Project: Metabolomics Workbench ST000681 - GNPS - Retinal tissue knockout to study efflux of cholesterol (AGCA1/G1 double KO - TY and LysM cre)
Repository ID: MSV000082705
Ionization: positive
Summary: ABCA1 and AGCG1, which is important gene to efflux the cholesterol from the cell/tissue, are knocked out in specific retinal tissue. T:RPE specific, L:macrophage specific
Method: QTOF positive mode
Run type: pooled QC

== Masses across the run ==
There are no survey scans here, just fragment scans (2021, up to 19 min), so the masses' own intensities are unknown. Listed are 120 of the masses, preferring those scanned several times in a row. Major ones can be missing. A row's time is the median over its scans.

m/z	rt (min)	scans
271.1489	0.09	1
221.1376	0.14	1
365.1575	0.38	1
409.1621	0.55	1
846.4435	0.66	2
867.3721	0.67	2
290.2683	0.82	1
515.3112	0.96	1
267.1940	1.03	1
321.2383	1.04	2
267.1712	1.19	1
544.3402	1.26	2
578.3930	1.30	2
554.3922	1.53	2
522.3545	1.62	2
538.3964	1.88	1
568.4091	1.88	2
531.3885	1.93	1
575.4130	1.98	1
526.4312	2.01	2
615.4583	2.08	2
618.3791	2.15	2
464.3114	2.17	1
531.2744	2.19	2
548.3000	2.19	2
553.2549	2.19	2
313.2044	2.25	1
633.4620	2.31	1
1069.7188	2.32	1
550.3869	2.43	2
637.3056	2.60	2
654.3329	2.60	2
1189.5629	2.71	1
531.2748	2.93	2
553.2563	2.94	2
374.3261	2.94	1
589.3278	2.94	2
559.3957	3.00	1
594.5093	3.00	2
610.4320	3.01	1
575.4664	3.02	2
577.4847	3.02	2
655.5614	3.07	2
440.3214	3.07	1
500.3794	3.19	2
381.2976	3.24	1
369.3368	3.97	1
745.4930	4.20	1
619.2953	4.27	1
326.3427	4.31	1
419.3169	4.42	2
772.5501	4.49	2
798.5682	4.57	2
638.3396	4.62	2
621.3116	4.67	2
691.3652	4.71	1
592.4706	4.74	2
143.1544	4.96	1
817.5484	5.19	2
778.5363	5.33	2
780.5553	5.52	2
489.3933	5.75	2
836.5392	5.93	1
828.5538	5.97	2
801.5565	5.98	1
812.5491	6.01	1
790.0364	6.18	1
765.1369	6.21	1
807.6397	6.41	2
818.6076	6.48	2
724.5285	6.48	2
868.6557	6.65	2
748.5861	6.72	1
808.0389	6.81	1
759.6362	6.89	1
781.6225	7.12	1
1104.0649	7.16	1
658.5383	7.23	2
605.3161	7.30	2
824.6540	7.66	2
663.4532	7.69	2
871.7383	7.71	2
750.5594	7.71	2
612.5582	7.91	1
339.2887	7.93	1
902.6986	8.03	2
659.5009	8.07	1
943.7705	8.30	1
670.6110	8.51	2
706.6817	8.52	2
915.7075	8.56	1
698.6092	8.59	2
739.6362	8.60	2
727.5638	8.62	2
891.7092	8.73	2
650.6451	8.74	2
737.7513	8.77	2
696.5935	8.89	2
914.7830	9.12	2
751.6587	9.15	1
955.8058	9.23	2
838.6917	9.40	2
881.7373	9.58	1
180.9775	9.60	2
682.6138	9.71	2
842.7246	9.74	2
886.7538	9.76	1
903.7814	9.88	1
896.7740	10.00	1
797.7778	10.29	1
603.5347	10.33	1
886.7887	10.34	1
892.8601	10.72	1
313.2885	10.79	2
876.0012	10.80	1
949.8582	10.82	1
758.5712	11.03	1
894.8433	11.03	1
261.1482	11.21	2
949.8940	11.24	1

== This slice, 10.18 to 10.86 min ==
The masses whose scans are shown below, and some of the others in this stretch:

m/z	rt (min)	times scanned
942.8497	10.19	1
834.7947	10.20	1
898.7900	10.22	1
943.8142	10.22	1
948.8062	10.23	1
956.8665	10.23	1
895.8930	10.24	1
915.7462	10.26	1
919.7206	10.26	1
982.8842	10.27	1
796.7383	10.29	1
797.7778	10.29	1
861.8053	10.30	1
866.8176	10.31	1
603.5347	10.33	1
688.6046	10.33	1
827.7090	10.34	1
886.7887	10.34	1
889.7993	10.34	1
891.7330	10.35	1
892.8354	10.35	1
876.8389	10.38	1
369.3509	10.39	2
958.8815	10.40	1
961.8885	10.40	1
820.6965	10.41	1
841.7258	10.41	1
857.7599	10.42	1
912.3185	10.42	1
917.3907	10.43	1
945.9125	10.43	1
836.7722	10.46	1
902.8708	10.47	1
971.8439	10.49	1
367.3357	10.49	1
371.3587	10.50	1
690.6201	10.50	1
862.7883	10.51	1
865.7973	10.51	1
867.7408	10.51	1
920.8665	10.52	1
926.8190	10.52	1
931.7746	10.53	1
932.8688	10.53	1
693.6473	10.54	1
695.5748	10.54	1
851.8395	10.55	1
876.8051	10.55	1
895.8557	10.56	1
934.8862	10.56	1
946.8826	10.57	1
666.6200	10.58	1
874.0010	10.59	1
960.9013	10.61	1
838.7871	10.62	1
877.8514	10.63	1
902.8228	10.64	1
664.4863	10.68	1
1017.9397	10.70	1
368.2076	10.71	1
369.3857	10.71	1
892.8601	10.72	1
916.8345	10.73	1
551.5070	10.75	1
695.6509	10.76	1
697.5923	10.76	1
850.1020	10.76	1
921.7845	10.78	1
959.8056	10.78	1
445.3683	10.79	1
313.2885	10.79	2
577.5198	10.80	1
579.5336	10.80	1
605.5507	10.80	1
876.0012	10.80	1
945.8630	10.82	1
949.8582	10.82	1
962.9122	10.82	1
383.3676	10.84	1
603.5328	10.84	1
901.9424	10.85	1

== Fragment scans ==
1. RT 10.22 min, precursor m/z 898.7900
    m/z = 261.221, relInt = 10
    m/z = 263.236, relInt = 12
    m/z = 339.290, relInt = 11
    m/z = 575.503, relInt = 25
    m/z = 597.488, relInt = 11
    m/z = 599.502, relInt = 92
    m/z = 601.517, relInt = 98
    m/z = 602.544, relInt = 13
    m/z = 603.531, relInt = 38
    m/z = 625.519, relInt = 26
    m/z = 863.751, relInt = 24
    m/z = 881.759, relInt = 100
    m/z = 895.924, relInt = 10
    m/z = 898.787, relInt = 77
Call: Lipid: TG 54:5 (C57H100O6, [M+NH4]+). Sum composition; the individual chains are not resolved.
Annotated peaks: 898.787 = C57H104NO6+ (precursor); 881.759 = C57H101O6+ (NH3 lost); 863.751 = C57H99O5+ (H2O + NH3 lost); 625.519 = C41H69O4+; 603.531 = C39H71O4+; 601.517 = C39H69O4+; 599.502 = C39H67O4+; 597.488 = C39H65O4+; 575.503 = C37H67O4+; 339.290 = C21H39O3+; 263.236 = C18H31O+; 261.221 = C18H29O+

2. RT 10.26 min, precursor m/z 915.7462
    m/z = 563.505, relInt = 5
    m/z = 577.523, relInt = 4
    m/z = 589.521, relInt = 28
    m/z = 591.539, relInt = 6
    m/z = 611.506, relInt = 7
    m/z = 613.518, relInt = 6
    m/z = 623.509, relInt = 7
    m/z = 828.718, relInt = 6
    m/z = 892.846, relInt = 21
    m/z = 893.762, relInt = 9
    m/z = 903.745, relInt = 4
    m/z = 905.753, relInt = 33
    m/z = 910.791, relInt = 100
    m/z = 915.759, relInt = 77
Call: The ion is C58H100NaO6+. Another ion of the same compound would help confirm this. Some main peaks are unassigned, so the spectrum may be mixed.

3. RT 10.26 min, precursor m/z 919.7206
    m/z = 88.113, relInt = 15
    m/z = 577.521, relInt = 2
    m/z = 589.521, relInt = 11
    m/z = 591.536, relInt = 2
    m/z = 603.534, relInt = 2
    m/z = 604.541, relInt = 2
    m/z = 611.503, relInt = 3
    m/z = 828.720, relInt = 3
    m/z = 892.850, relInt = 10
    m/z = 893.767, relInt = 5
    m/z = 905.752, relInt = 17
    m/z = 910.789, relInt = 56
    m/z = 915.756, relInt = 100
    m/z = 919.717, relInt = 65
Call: Elutes with scan 1, and together they fit one molecule, C57H100O6, as [M+NH4]+ there and [M+K]+ here. The ion is then C57H100KO6+.

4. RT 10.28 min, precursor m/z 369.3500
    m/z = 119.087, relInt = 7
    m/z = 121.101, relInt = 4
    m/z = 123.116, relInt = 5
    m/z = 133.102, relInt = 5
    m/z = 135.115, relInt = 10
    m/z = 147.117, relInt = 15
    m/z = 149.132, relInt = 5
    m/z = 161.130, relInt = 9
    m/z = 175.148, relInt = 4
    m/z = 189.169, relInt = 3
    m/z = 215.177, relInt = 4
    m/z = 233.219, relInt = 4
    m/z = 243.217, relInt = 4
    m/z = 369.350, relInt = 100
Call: By mass alone: 149.132 C11H17+, 147.117 C11H15+, 133.102 C10H13+, 121.101 C9H13+.

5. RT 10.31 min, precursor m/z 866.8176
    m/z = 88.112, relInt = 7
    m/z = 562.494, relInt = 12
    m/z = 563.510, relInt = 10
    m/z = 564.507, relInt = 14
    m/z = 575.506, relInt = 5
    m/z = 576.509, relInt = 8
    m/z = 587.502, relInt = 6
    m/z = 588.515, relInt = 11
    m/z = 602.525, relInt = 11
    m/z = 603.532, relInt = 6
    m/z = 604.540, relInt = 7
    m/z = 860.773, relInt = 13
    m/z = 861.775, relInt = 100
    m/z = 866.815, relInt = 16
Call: Best ion formula, uncertain: C54H108NO6+.

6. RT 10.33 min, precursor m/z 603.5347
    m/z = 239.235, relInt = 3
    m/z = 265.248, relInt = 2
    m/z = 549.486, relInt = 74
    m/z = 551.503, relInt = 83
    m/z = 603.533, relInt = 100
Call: Best ion formula, uncertain: C39H71O4+.
Annotated peaks: 603.533 = C39H71O4+ (precursor); 551.503 = C35H67O4+ (C4H4 lost); 549.486 = C35H65O4+ (C4H6 lost); 239.235 = C16H31O+

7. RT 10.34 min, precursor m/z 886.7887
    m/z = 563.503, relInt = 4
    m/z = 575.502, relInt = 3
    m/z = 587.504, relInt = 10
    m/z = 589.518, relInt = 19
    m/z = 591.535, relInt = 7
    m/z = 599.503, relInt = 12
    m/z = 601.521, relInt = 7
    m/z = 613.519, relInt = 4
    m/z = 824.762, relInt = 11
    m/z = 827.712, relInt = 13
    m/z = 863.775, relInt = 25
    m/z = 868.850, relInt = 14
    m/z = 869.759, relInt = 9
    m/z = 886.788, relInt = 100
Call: [M+NH4]+ of TG 53:4, C56H100O6 (rule-based lipid annotation).
Annotated peaks: 886.788 = C56H104NO6+ (precursor); 869.759 = C56H101O6+ (NH3 lost); 827.712 = C53H95O6+ (C3H9N lost); 613.519 = C40H69O4+; 601.521 = C39H69O4+; 599.503 = C39H67O4+; 591.535 = C38H71O4+; 589.518 = C38H69O4+; 587.504 = C38H67O4+; 575.502 = C37H67O4+; 563.503 = C36H67O4+

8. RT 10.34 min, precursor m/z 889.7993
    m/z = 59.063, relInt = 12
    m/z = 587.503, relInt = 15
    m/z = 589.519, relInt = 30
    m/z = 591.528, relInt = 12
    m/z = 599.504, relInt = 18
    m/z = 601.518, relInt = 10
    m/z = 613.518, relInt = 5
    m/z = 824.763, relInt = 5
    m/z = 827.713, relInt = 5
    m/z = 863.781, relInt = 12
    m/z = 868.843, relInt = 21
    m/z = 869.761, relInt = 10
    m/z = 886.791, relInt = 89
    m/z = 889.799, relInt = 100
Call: The ion is C55H105N2O6+. Another ion of the same compound would help confirm this.

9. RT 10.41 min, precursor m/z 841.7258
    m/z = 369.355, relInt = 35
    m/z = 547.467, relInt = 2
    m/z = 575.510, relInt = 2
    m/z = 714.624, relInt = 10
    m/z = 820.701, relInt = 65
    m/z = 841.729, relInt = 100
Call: Best ion formula, uncertain: C54H97O6+. A better scan would help confirm this.

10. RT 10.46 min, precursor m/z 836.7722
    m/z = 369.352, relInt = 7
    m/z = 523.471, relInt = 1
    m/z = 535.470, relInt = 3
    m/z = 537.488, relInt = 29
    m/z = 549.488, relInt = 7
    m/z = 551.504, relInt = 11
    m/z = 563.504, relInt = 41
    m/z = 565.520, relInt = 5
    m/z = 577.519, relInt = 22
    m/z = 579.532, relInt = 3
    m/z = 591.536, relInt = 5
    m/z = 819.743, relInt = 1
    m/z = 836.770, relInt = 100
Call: [M+NH4]+ of TG 49:1, C52H98O6 (rule-based lipid annotation).
Annotated peaks: 836.770 = C52H102NO6+ (precursor); 591.536 = C38H71O4+; 579.532 = C37H71O4+; 577.519 = C37H69O4+; 565.520 = C36H69O4+; 563.504 = C36H67O4+; 551.504 = C35H67O4+; 549.488 = C35H65O4+; 537.488 = C34H65O4+; 535.470 = C34H63O4+; 369.352 = C27H45+

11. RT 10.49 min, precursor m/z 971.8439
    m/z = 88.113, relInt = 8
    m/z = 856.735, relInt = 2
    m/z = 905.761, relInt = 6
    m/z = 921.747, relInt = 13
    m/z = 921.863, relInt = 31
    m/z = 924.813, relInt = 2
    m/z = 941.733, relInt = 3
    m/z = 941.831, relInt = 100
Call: Losses from the precursor: CH2O to 941.831. By mass alone: 88.113 C5H14N+.

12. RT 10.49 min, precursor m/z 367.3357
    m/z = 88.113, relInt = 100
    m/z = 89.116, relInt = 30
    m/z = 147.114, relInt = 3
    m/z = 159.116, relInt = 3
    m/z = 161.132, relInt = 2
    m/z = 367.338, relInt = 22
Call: By mass alone: 88.113 C5H14N+. Tentative formulas, best first: C22H43N2O2+ 0.30.

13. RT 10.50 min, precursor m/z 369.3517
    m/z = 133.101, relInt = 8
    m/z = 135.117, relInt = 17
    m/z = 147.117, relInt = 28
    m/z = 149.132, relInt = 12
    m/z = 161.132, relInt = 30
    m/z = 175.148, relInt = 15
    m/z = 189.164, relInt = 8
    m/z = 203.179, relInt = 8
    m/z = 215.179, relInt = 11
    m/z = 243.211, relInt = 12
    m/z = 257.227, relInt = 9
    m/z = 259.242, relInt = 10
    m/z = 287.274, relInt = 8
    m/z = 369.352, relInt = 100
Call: The ion is C27H45+. Class: Steroids and steroid derivatives. May be an in-source fragment.
Annotated peaks: 369.352 = C27H45+ (precursor); 287.274 = C21H35+ (C6H10 lost); 259.242 = C19H31+; 257.227 = C19H29+; 243.211 = C18H27+; 215.179 = C16H23+; 203.179 = C15H23+; 189.164 = C14H21+; 175.148 = C13H19+; 161.132 = C12H17+; 149.132 = C11H17+; 147.117 = C11H15+; 135.117 = C10H15+; 133.101 = C10H13+

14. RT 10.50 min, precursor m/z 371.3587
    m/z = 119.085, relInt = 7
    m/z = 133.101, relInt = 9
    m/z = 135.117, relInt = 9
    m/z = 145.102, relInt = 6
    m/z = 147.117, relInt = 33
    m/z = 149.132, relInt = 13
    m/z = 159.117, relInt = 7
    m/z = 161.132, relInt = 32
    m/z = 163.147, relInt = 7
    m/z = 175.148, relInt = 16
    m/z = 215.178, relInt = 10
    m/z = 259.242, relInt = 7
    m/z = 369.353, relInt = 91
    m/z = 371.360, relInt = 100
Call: By mass alone: 161.132 C12H17+, 159.117 C12H15+, 147.117 C11H15+, 145.102 C11H13+, 135.117 C10H15+, 133.101 C10H13+, 119.085 C9H11+.

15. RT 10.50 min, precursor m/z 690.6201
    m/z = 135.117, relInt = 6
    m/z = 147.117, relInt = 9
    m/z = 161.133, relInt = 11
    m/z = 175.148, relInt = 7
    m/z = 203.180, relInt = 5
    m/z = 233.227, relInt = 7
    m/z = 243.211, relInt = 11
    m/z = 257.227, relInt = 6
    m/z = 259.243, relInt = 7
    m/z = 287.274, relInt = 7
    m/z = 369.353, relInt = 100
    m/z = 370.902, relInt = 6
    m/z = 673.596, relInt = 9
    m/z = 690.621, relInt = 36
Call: Fragments are those of a cholesteryl ester. Mass fits CE 20:4, C47H76O2, as [M+NH4]+.
Annotated peaks: 690.621 = C47H80NO2+ (precursor); 673.596 = C47H77O2+ (NH3 lost); 369.353 = C27H45+; 287.274 = C21H35+; 259.243 = C19H31+; 257.227 = C19H29+; 243.211 = C18H27+; 233.227 = C17H29+; 203.180 = C15H23+; 175.148 = C13H19+; 161.133 = C12H17+; 147.117 = C11H15+; 135.117 = C10H15+

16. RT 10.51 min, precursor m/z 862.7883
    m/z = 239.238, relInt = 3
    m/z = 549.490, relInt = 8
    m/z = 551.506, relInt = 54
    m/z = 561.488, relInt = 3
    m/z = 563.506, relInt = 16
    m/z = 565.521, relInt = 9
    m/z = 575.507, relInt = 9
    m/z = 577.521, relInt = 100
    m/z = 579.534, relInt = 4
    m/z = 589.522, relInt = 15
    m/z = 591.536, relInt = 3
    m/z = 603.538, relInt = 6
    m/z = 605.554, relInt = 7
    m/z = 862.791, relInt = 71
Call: [M+NH4]+ of TG 51:2, C54H100O6 (rule-based lipid annotation).
Annotated peaks: 862.791 = C54H104NO6+ (precursor); 605.554 = C39H73O4+; 603.538 = C39H71O4+; 589.522 = C38H69O4+; 577.521 = C37H69O4+; 575.507 = C37H67O4+; 565.521 = C36H69O4+; 563.506 = C36H67O4+; 551.506 = C35H67O4+; 549.490 = C35H65O4+

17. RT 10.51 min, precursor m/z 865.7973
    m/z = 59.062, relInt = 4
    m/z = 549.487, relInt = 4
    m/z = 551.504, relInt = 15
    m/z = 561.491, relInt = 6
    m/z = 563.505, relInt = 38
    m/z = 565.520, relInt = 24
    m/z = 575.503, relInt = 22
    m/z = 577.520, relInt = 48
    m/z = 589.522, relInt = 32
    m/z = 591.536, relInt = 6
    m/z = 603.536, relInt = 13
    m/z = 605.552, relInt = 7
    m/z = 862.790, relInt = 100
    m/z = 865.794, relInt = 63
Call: Best ion formula, uncertain: C53H105N2O6+. Another ion of the same compound would help confirm this.
Annotated peaks: 865.794 = C53H105N2O6+ (precursor); 605.552 = C39H73O4+; 591.536 = C38H71O4+; 577.520 = C37H69O4+; 575.503 = C32H67N2O6+; 565.520 = C36H69O4+; 563.505 = C36H67O4+; 551.504 = C35H67O4+

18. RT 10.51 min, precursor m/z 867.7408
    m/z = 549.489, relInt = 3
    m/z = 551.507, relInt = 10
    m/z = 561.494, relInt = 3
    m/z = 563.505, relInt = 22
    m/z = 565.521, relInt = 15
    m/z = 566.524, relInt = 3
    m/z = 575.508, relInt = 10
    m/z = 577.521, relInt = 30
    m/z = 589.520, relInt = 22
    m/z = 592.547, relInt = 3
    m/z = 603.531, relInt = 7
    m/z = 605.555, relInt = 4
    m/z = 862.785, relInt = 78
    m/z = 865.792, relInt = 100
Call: Appears at about the same time as scan 16, and the two masses fit one molecule, C54H100O6, as [M+NH4]+ there and [M+Na]+ here. That would make the ion C54H100NaO6+.

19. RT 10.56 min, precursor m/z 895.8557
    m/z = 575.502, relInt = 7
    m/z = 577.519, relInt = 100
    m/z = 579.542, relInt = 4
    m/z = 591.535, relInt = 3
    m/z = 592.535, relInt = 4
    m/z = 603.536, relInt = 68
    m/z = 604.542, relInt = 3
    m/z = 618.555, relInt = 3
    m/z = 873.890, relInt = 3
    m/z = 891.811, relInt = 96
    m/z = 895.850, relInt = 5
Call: Best ion formula, uncertain: C56H112NO6+. The selected precursor is its M+1 isotope peak.

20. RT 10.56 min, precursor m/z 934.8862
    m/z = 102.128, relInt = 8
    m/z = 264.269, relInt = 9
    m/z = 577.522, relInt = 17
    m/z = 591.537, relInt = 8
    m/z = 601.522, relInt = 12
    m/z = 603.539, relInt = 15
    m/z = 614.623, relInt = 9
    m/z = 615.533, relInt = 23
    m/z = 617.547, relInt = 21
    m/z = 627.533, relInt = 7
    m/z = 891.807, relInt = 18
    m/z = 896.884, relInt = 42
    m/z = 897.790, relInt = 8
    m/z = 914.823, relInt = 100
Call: Best ion formula, uncertain: C59H116NO6+. Some main peaks are unassigned, so the spectrum may be mixed.

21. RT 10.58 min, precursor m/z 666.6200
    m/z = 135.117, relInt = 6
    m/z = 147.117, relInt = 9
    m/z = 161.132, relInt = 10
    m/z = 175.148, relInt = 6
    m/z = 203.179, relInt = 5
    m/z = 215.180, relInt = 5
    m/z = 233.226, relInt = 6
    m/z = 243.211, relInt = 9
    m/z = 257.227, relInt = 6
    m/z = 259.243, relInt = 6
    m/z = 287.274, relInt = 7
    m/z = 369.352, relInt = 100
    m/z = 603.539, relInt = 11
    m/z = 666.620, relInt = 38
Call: Fragments are those of a cholesteryl ester. Mass fits CE 18:2, C45H76O2, as [M+NH4]+. Double-bond position and branching are not determined.
Annotated peaks: 666.620 = C45H80NO2+ (precursor); 369.352 = C27H45+; 287.274 = C21H35+; 259.243 = C19H31+; 257.227 = C19H29+; 243.211 = C18H27+; 233.226 = C17H29+; 215.180 = C16H23+; 203.179 = C15H23+; 175.148 = C13H19+; 161.132 = C12H17+; 147.117 = C11H15+; 135.117 = C10H15+

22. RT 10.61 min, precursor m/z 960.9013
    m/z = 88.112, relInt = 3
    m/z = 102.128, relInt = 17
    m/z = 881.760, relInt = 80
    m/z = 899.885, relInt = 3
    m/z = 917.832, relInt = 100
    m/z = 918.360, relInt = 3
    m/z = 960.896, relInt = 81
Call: Best ion formula, uncertain: C61H118NO6+. A better scan would help confirm this.

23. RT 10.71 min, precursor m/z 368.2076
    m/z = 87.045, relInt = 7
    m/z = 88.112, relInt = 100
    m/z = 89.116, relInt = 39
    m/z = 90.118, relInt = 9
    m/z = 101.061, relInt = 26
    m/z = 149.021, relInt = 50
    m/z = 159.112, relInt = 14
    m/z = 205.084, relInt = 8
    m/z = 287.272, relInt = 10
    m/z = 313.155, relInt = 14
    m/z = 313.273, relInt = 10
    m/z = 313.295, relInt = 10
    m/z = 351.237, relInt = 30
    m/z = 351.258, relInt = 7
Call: Best ion formula, uncertain: C19H30NO6+.

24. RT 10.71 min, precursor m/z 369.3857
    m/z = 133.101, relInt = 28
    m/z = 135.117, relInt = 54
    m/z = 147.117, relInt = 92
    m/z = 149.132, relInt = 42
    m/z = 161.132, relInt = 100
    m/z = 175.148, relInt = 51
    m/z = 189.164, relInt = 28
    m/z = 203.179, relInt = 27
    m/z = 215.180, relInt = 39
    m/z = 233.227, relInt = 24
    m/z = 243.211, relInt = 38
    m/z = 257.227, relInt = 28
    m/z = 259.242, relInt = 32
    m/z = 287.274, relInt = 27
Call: By mass alone: 161.132 C12H17+, 149.132 C11H17+, 147.117 C11H15+, 135.117 C10H15+, 133.101 C10H13+. Tentative formulas, best first: C23H49N2O+ 0.11.

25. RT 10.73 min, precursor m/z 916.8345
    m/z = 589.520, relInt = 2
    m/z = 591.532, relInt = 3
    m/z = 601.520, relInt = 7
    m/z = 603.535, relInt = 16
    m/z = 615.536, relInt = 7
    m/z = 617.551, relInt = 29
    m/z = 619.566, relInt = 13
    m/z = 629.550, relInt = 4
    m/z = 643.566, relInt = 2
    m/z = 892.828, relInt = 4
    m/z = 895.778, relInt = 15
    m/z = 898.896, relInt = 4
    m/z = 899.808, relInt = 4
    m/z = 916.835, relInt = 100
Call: Lipid: TG 55:3 (C58H106O6, [M+NH4]+). Sum composition; the individual chains are not resolved.
Annotated peaks: 916.835 = C58H110NO6+ (precursor); 899.808 = C58H107O6+ (NH3 lost); 643.566 = C42H75O4+; 629.550 = C41H73O4+; 619.566 = C40H75O4+; 617.551 = C40H73O4+; 615.536 = C40H71O4+; 603.535 = C39H71O4+; 601.520 = C39H69O4+; 591.532 = C38H71O4+; 589.520 = C38H69O4+

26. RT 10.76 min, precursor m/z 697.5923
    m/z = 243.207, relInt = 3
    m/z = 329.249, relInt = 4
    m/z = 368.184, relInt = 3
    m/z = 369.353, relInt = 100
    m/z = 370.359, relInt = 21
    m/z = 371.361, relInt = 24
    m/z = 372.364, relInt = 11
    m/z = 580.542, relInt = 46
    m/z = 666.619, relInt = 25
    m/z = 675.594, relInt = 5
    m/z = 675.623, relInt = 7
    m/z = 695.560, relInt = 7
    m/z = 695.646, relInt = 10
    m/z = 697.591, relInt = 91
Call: Probably CE 22:6, C49H76O2, as [M+H]+.

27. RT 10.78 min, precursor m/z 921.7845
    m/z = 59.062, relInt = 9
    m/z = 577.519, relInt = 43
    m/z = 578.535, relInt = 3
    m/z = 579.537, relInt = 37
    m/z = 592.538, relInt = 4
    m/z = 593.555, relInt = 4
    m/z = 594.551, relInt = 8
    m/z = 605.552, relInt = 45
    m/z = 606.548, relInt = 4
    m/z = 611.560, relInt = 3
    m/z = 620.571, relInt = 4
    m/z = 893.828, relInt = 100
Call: Comes out with scan 25, and the two masses fit one molecule, C58H106O6, as [M+NH4]+ there and [M+Na]+ here. That would make the ion C58H106NaO6+.
Annotated peaks: 579.537 = C37H71O4+

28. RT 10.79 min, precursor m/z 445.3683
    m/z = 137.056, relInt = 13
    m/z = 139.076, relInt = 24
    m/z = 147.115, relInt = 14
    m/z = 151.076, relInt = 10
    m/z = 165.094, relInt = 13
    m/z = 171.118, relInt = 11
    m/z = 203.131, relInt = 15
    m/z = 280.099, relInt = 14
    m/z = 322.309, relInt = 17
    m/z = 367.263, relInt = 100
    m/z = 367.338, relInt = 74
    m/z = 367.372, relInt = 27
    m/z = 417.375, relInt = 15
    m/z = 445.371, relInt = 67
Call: By mass alone: 171.118 C13H15+, 151.076 C9H11O2+.

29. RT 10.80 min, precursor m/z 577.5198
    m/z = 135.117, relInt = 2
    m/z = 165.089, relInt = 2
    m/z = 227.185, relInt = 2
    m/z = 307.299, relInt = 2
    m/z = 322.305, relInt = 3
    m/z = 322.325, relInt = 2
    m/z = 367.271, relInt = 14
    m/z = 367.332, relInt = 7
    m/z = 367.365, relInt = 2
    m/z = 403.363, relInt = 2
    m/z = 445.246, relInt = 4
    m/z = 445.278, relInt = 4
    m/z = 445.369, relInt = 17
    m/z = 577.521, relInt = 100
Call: Best ion formula, uncertain: C37H69O4+.

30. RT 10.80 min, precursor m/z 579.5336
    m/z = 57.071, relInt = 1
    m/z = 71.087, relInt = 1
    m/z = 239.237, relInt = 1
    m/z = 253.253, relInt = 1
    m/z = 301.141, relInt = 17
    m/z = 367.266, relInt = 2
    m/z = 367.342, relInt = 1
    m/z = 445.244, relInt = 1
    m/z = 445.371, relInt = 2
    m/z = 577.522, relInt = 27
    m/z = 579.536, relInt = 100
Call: Tentative formulas, best first: C37H71O4+ 0.53. The first would be C37H70O4 as [M+H]+.

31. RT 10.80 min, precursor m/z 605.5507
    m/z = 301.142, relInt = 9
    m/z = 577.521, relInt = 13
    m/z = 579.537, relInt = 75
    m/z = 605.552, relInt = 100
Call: Reads as inorganic or metal-containing ion.

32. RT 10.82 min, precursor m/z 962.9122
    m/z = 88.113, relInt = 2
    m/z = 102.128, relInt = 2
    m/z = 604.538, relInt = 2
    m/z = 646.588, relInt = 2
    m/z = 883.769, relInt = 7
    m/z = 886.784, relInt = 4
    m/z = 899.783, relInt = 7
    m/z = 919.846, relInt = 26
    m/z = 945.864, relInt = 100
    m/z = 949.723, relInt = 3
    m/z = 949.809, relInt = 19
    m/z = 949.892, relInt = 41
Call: Best ion formula, uncertain: C61H120NO6+. A better scan would help confirm this.

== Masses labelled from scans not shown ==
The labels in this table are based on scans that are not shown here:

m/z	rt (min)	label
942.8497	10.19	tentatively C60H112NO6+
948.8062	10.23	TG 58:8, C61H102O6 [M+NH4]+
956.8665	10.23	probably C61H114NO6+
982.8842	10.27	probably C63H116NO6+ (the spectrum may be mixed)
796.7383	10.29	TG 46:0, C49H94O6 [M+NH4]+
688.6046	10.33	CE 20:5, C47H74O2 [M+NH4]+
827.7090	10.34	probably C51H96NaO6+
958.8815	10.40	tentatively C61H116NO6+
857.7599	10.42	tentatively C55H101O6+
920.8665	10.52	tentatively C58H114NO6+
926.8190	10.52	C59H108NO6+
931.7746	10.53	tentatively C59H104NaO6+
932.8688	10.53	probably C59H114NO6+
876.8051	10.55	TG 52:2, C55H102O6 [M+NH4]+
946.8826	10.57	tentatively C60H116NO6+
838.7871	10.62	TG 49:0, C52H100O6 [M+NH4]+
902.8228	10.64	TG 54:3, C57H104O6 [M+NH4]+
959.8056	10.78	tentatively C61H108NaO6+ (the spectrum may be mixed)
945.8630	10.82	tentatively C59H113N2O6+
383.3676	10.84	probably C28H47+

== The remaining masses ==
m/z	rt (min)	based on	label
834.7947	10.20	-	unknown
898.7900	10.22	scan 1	TG 54:5, C57H100O6 [M+NH4]+
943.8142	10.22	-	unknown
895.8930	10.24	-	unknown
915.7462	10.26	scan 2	probably C58H100NaO6+ (the spectrum may be mixed)
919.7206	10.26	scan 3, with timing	probably [M+K]+ of the molecule that gives 898.7900 (TG 54:5)
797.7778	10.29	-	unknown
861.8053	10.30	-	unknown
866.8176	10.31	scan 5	tentatively C54H108NO6+
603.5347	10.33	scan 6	tentatively C39H71O4+
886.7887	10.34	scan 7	TG 53:4, C56H100O6 [M+NH4]+
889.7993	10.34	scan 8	probably C55H105N2O6+
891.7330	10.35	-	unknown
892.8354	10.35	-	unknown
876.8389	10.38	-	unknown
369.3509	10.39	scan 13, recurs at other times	C27H45+ (perhaps background, or a peak's tail)
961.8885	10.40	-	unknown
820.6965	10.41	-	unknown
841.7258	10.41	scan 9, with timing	tentatively C54H97O6+, though it may just be [M+Na]+ of the molecule that gives 836.7722 (TG 49:1)
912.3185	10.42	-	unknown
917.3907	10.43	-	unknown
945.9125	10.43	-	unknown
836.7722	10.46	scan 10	TG 49:1, C52H98O6 [M+NH4]+
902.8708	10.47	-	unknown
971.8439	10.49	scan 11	unknown
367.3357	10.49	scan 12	unknown
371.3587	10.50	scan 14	unknown
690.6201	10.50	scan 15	CE 20:4, C47H76O2 [M+NH4]+
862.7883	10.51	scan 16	TG 51:2, C54H100O6 [M+NH4]+
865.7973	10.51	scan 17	tentatively C53H105N2O6+
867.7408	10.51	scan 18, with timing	probably [M+Na]+ of the molecule that gives 862.7883 (TG 51:2)
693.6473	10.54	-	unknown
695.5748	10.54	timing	probably [M+Na]+ of the molecule that gives 690.6201 (CE 20:4)
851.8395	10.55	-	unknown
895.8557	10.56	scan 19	perhaps an isotope peak of C56H112NO6+
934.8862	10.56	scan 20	tentatively C59H116NO6+ (the spectrum may be mixed)
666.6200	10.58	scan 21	CE 18:2, C45H76O2 [M+NH4]+
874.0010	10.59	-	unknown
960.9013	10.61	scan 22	tentatively C61H118NO6+
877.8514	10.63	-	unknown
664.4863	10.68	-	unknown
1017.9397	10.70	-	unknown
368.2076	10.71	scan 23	tentatively C19H30NO6+
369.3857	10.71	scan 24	unknown
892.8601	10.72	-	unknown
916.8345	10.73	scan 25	TG 55:3, C58H106O6 [M+NH4]+
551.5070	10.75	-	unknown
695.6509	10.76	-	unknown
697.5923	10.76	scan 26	likely CE 22:6, C49H76O2 [M+H]+
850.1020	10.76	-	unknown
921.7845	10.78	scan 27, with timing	probably [M+Na]+ of the molecule that gives 916.8345 (TG 55:3)
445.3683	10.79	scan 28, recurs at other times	unknown (perhaps background, or a peak's tail)
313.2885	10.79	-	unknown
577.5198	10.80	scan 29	tentatively C37H69O4+
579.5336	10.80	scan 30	unknown
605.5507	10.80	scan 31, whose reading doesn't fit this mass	unknown
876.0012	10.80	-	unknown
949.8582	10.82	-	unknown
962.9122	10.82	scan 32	tentatively C61H120NO6+
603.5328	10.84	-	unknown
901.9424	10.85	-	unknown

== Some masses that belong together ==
- At 10.22 min, 2 masses probably come from one molecule, TG 54:5 (C57H100O6): 898.7900 [M+NH4]+ and 919.7206 [M+K]+.
- At 10.50 min, 2 masses probably come from one molecule, CE 20:4 (C47H76O2): 690.6201 [M+NH4]+ and 695.5748 [M+Na]+.
- At 10.51 min, 2 masses probably come from one molecule, TG 51:2 (C54H100O6): 862.7883 [M+NH4]+ and 867.7408 [M+Na]+.
- At 10.73 min, 2 masses probably come from one molecule, TG 55:3 (C58H106O6): 916.8345 [M+NH4]+ and 921.7845 [M+Na]+.